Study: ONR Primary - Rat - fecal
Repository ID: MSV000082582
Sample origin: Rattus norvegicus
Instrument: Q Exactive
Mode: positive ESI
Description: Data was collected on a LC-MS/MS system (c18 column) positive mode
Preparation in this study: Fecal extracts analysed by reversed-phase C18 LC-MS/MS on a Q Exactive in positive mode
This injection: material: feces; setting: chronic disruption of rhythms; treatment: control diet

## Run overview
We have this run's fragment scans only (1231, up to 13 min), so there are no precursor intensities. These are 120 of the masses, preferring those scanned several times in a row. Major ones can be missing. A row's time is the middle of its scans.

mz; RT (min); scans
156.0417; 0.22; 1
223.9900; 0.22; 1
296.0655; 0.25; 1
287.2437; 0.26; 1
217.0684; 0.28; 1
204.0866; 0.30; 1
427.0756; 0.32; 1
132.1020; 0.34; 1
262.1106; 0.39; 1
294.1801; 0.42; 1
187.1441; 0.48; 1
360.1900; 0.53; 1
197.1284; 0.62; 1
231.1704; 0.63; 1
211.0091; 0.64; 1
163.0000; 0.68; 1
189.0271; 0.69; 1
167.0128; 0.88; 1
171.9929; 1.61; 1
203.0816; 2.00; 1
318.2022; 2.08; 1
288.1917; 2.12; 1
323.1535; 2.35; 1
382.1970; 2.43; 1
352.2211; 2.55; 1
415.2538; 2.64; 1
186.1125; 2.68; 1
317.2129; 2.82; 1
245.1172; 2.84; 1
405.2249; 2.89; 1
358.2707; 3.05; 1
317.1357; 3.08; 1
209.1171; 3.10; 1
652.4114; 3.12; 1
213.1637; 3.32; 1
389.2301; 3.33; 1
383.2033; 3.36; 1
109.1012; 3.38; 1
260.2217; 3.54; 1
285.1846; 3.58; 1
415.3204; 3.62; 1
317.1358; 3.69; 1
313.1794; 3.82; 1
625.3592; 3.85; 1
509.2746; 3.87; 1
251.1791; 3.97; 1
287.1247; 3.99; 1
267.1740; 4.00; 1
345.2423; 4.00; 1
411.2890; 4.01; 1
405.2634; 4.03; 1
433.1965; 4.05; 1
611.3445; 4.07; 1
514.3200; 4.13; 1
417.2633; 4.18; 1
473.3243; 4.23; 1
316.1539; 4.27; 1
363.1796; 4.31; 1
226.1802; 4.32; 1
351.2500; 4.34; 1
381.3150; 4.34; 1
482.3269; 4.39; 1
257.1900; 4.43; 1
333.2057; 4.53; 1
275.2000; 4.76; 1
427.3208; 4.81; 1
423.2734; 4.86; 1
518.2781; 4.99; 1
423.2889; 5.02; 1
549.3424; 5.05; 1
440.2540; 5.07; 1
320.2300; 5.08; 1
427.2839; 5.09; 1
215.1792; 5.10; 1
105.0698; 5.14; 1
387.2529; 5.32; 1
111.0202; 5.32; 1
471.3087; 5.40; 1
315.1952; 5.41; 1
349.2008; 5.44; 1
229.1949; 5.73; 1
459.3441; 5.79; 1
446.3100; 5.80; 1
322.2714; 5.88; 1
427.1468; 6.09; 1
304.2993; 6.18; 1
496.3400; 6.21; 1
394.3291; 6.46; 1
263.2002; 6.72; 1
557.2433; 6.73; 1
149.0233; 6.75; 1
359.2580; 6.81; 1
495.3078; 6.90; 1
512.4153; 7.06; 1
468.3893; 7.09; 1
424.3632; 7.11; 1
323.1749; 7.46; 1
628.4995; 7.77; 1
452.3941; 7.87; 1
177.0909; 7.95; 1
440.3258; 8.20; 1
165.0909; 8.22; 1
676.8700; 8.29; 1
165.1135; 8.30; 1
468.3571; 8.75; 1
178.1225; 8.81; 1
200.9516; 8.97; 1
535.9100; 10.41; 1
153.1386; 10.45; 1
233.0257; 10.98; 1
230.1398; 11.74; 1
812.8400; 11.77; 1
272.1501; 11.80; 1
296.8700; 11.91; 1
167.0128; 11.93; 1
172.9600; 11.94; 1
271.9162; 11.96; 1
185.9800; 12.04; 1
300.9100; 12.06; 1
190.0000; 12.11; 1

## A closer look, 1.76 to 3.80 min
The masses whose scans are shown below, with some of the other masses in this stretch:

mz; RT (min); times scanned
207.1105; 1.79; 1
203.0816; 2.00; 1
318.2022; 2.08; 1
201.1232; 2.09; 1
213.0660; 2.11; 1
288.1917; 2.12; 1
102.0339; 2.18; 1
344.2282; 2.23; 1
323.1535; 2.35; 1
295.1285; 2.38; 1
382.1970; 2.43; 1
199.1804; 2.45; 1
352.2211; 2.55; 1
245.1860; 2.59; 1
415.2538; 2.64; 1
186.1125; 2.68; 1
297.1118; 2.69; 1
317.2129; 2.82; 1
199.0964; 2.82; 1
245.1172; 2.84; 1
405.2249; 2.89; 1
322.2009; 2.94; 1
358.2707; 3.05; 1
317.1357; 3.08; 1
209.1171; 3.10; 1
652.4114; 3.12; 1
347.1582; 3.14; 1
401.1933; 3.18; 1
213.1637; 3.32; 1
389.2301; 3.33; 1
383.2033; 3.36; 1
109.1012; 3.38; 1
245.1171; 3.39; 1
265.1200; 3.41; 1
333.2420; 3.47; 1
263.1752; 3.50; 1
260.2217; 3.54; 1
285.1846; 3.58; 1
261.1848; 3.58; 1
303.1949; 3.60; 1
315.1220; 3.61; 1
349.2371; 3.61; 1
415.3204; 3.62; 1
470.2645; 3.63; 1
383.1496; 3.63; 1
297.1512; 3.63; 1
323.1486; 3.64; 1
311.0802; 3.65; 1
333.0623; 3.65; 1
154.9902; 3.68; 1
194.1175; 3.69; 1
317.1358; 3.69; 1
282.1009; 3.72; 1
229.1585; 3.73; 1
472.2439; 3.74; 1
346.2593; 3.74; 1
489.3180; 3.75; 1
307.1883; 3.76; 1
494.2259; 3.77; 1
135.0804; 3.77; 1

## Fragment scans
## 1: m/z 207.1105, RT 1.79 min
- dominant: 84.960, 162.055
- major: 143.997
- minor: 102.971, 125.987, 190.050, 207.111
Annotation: Best ion formula, uncertain: C9H16N2NaO2+. This ion alone may not settle the call. Some main peaks are unassigned, so the spectrum may be mixed.

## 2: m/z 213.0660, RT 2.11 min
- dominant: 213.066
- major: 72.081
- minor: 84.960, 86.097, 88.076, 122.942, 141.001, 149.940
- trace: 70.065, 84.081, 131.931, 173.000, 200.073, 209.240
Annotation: Small ions: 72.081 C4H10N+. Formula: undetermined. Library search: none.

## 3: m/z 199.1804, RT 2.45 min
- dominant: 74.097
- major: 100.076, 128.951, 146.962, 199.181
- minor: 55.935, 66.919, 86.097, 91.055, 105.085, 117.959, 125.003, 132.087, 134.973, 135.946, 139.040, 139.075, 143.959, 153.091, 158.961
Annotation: Likely formula C11H22N2O ([M+H]+, ion C11H23N2O+). (p = 0.95).
Annotated peaks: 74.097 = C4H12N+; 86.097 = C5H12N+; 91.055 = C7H7+; 100.076 = C5H10NO+; 199.181 = precursor
Possible structures for C11H22N2O [M+H]+ (probability): 3-cyclohexyl-1,1-diethylurea, CCN(CC)C(=O)NC1CCCCC1 0.18; something else 0.82

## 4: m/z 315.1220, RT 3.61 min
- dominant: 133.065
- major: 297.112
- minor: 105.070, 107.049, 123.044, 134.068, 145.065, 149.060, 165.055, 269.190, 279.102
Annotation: Likely formula C18H18O5 ([M+H]+, ion C18H19O5+). (p = 0.98).
Annotated peaks: 105.070 = C8H9+; 107.049 = C7H7O+; 123.044 = C7H7O2+; 133.065 = C9H9O+; 145.065 = C10H9O+; 149.060 = C9H9O2+; 165.055 = C9H9O3+; 279.102 = C18H15O3+; 297.112 = C18H17O4+
Possible structures for C18H18O5 [M+H]+ (probability): 5-Hydroxyenterolactone, O=C1OCC(Cc2cccc(O)c2)C1Cc1cc(O)cc(O)c1 0.26; 4'-Hydroxyenterolactone, O=C1OCC(Cc2ccc(O)c(O)c2)C1Cc1cccc(O)c1 0.10; 4-Hydroxyenterolactone, O=C1OCC(Cc2cccc(O)c2)C1Cc1ccc(O)c(O)c1 0.08; 6'-Hydroxyenterolactone, O=C1OCC(Cc2cc(O)ccc2O)C1Cc1cccc(O)c1 0.04; 6-Hydroxyenterolactone, O=C1OCC(Cc2cccc(O)c2)C1Cc1cc(O)ccc1O 0.04; something else 0.48

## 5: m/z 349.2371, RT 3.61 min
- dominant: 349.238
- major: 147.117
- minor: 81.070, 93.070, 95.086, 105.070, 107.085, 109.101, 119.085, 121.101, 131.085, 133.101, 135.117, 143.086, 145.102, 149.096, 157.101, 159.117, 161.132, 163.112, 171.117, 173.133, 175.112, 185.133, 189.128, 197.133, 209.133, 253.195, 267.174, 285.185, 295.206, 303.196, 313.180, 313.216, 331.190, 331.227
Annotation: Tentatively Alfadolone, CC12CC(=O)C3C(CCC4CC(O)CCC43C)C1CCC2C(=O)CO or a related isomer (C21H32O4, [M+H]+). (p = 0.67).
Annotated peaks: 81.070 = C6H9+; 93.070 = C7H9+; 95.086 = C7H11+; 105.070 = C8H9+; 107.085 = C8H11+; 109.101 = C8H13+; 119.085 = C9H11+; 121.101 = C9H13+; 131.085 = C10H11+; 133.101 = C10H13+; 135.117 = C10H15+; 143.086 = C11H11+; 145.102 = C11H13+; 147.117 = C11H15+; 149.096 = C10H13O+; 157.101 = C12H13+; 159.117 = C12H15+; 161.132 = C12H17+; 163.112 = C11H15O+; 171.117 = C13H15+; 173.133 = C13H17+; 175.112 = C12H15O+; 185.133 = C14H17+; 189.128 = C13H17O+; 253.195 = C19H25+; 267.174 = C19H23O+; 285.185 = C19H25O2+; 295.206 = C21H27O+; 303.196 = C19H27O3+; 313.216 = C21H29O2+; 331.227 = C21H31O3+; 349.238 = precursor
Possible structures for C21H32O4 [M+H]+ (probability): Alfadolone, CC12CC(=O)C3C(CCC4CC(O)CCC43C)C1CCC2C(=O)CO 0.46; CC(=O)C1(O)CCC2C3CCC4CC(O)CCC4(C)C3C(=O)CC21C 0.20; CC(=O)C1CCC2C3CCC4CC(O)C(O)CC4(C)C3C(=O)CC12C 0.07; something else 0.27

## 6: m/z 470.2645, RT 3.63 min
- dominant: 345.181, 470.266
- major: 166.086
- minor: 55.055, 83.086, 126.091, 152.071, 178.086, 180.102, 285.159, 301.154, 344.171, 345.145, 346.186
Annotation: Best ion formula, uncertain: C26H36N3O5+. Possibly formed in the source. (p = 0.88).
Annotated peaks: 55.055 = C4H7+; 83.086 = C6H11+; 126.091 = C7H12NO+; 152.071 = C8H10NO2+; 166.086 = C9H12NO2+; 178.086 = C10H12NO2+; 180.102 = C10H14NO2+; 285.159 = C17H21N2O2+; 301.154 = C17H21N2O3+; 345.145 = C18H21N2O5+; 345.181 = C19H25N2O4+; 470.266 = precursor

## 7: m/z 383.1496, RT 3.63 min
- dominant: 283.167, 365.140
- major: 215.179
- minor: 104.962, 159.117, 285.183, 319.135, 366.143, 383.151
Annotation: Best ion formula, uncertain: C17H28NaO6S+. (p = 0.64).
Annotated peaks: 104.962 = H2NaO3S+; 159.117 = C12H15+; 215.179 = C16H23+; 285.183 = C17H26NaO2+; 319.135 = C16H24NaO3S+; 365.140 = C17H26NaO5S+; 383.151 = precursor

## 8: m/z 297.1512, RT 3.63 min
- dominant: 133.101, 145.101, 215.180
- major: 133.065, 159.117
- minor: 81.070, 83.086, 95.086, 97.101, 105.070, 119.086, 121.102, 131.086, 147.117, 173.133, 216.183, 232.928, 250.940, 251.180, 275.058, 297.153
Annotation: Formula candidates: C16H25O3S+, score 0.57. Under C16H25O3S+: fragment formulas: 215.180 C16H23+, 173.133 C13H17+, 159.117 C12H15+, 147.117 C11H15+, 145.101 C11H13+, 133.101 C10H13+, 133.065 C9H9O+, 131.086 C10H11+, 121.102 C9H13+, 119.086 C9H11+, 105.070 C8H9+, 97.101 C7H13+, 95.086 C7H11+, 83.086 C6H11+, 81.070 C6H9+. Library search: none.

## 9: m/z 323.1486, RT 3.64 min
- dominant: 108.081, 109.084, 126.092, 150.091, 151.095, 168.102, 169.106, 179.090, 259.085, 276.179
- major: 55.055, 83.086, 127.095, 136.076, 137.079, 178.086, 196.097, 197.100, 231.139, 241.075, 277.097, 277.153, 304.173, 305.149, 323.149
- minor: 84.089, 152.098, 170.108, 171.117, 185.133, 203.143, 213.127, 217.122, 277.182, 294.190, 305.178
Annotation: The ion is C17H23O6+. A better scan would help confirm this. Some main peaks are unassigned, so the spectrum may be mixed.

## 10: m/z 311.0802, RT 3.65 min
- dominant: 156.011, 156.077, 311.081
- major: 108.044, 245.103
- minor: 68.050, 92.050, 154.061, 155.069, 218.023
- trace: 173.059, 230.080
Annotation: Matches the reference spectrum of Sulfadimethoxine. Formula C12H14N4O4S, ion [M+H]+, structure COc1cc(NS(=O)(=O)c2ccc(N)cc2)nc(OC)n1. The spectrum does not separate it from Sulfadoxine (COc1ncnc(NS(=O)(=O)c2ccc(N)cc2)c1OC).
Annotated peaks: 92.050 = C6H6N+; 108.044 = C6H6NO+; 154.061 = C6H8N3O2+; 156.011 = C6H6NO2S+; 156.077 = C6H10N3O2+; 218.023 = C6H8N3O4S+; 245.103 = C12H13N4O2+; 311.081 = precursor

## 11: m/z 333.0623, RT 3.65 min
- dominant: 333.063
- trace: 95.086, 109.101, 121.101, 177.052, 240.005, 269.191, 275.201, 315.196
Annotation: Comes out with scan 10, and the two masses fit one molecule, C12H14N4O4S, as [M+H]+ there and [M+Na]+ here. Likely Sulfadimethoxine, COc1cc(NS(=O)(=O)c2ccc(N)cc2)nc(OC)n1 (C12H14N4O4S, [M+Na]+). This ion alone may not settle the call. (p = 0.74).
Annotated peaks: 95.086 = C7H11+; 109.101 = C8H13+; 121.101 = C9H13+; 177.052 = C8H10NaO3+; 240.005 = C6H7N3NaO4S+; 333.063 = precursor

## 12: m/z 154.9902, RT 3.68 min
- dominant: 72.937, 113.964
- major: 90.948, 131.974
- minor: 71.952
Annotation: Reads as inorganic or metal-containing ion. (p = 0.80)

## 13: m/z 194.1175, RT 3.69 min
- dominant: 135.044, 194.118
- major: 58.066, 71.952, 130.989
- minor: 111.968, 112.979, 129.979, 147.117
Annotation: Likely formula C11H16NO2 ([M]+, ion C11H16NO2+). (p = 0.81).
Annotated peaks: 58.066 = C3H8N+; 135.044 = C8H7O2+; 194.118 = precursor
Possible structures for C11H16NO2 [M]+ (probability): (4-carboxyphenyl)methyl-trimethylazanium, C[N+](C)(C)Cc1ccc(C(=O)O)cc1 0.48; (3-carboxyphenyl)methyl-trimethylazanium, C[N+](C)(C)Cc1cccc(C(=O)O)c1 0.03; something else 0.49

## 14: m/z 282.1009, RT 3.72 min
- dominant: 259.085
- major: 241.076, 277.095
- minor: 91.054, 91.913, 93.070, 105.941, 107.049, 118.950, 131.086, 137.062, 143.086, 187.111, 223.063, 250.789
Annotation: Reads as metal adduct ion. (p = 0.75)

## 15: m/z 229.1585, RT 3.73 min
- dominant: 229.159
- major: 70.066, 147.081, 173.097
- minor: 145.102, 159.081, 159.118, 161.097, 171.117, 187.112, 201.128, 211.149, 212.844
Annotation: Losses from the precursor: H2O to 211.149, C2H4 to 201.128, C4H8 to 173.097, C5H8 to 161.097. Small ions: 171.117 C13H15+, 159.118 C12H15+. Formula: undetermined. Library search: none.

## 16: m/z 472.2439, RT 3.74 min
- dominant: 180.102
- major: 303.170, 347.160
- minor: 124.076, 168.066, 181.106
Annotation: The ion is C25H34N3O6+. A better scan would help confirm this. (p = 0.90).
Annotated peaks: 124.076 = C7H10NO+; 168.066 = C8H10NO3+; 180.102 = C10H14NO2+; 303.170 = C17H23N2O3+; 347.160 = C18H23N2O5+

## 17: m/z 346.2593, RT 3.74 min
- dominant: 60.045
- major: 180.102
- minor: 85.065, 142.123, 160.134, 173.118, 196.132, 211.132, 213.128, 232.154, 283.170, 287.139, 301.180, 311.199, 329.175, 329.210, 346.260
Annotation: Best ion formula, uncertain: C18H36NO5+. A better scan would help confirm this. (p = 0.51).
Annotated peaks: 60.045 = C2H6NO+; 85.065 = C5H9O+; 142.123 = C8H16NO+; 160.134 = C8H18NO2+; 173.118 = C9H17O3+; 180.102 = C10H14NO2+; 232.154 = C11H22NO4+; 346.260 = precursor

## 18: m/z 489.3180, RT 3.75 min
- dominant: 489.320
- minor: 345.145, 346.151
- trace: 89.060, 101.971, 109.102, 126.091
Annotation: Best ion formula, uncertain: C27H46NaO6+. A better scan would help confirm this.

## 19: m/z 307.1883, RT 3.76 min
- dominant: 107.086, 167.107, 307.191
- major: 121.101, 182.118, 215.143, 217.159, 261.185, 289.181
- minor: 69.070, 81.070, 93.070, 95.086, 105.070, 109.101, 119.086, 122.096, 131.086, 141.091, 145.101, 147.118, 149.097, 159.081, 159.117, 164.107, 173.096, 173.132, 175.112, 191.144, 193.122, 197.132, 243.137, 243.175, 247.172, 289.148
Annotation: Best ion formula, uncertain: C18H27O4+. (p = 0.80).
Annotated peaks: 69.070 = C5H9+; 81.070 = C6H9+; 93.070 = C7H9+; 95.086 = C7H11+; 105.070 = C8H9+; 107.086 = C8H11+; 109.101 = C8H13+; 119.086 = C9H11+; 121.101 = C9H13+; 131.086 = C10H11+; 141.091 = C8H13O2+; 145.101 = C11H13+; 147.118 = C11H15+; 149.097 = C10H13O+; 159.081 = C11H11O+; 159.117 = C12H15+; 167.107 = C10H15O2+; 173.096 = C12H13O+; 173.132 = C13H17+; 175.112 = C12H15O+; 191.144 = C13H19O+; 193.122 = C12H17O2+; 197.132 = C15H17+; 215.143 = C15H19O+; 217.159 = C15H21O+; 243.175 = C17H23O+; 261.185 = C17H25O2+; 289.181 = C18H25O3+; 307.191 = precursor

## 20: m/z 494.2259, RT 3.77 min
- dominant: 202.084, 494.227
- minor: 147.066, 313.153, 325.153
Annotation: Best ion formula, uncertain: C25H33N3NaO6+. This ion alone may not settle the call. (p = 0.89).
Annotated peaks: 147.066 = C6H11O4+; 202.084 = C10H13NNaO2+; 313.153 = C16H22N2NaO3+; 325.153 = C17H22N2NaO3+; 494.227 = precursor

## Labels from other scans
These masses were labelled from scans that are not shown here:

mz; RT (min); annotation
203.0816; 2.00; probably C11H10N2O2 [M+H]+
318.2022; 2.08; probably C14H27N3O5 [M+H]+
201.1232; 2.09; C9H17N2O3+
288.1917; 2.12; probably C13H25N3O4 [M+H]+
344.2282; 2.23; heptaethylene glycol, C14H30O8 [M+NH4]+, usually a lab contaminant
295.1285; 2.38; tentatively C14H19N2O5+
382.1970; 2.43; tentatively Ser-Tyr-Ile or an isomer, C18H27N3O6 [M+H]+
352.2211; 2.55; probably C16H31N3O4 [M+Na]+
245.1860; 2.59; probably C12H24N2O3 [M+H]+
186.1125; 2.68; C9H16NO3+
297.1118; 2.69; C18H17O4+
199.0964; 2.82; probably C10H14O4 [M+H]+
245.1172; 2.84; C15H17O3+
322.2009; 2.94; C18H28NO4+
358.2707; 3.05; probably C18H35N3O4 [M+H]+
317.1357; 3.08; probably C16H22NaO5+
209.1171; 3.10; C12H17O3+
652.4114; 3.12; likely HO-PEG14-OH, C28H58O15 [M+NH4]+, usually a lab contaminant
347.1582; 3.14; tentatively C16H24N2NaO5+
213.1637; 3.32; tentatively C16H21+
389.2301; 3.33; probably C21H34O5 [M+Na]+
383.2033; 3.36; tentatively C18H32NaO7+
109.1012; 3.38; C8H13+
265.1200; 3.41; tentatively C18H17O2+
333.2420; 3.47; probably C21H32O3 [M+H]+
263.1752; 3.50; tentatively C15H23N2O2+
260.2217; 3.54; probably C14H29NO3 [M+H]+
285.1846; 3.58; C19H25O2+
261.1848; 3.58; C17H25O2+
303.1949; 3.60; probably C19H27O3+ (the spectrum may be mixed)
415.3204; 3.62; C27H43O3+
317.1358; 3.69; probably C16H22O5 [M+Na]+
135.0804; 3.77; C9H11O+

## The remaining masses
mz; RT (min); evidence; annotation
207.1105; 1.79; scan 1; tentatively C9H16N2NaO2+ (the spectrum may be mixed)
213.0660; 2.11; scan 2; unassigned
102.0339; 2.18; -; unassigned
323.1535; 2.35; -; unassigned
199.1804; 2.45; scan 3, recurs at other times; probably C11H22N2O [M+H]+ (perhaps background, or a peak's tail)
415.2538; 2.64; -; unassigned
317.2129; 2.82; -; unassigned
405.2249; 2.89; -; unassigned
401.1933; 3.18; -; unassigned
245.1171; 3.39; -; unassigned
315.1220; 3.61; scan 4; probably C18H18O5 [M+H]+
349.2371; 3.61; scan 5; tentatively Alfadolone or an isomer, C21H32O4 [M+H]+
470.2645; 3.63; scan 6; tentatively C26H36N3O5+
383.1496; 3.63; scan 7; tentatively C17H28NaO6S+
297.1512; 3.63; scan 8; unassigned
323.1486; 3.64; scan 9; probably C17H23O6+ (the spectrum may be mixed)
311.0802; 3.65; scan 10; putatively Sulfadimethoxine or an isomer, C12H14N4O4S [M+H]+, often an added standard
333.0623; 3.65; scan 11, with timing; probably [M+Na]+ of the molecule that gives 311.0802 (putatively Sulfadimethoxine or an isomer), often an added standard
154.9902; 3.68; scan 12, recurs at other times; probably an inorganic or metal-containing ion (perhaps background, or a peak's tail)
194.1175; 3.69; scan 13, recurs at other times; probably C11H16NO2 [M]+ (perhaps background, or a peak's tail)
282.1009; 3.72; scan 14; probably a metal adduct ion
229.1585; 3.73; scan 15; unassigned
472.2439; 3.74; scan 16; probably C25H34N3O6+
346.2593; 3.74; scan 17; tentatively C18H36NO5+
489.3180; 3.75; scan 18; tentatively C27H46NaO6+
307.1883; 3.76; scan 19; tentatively C18H27O4+
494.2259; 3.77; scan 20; tentatively C25H33N3NaO6+

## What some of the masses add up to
- At 3.65 min, 2 masses probably come from one molecule, putatively Sulfadimethoxine or an isomer (C12H14N4O4S), often an added standard: 311.0802 [M+H]+ and 333.0623 [M+Na]+.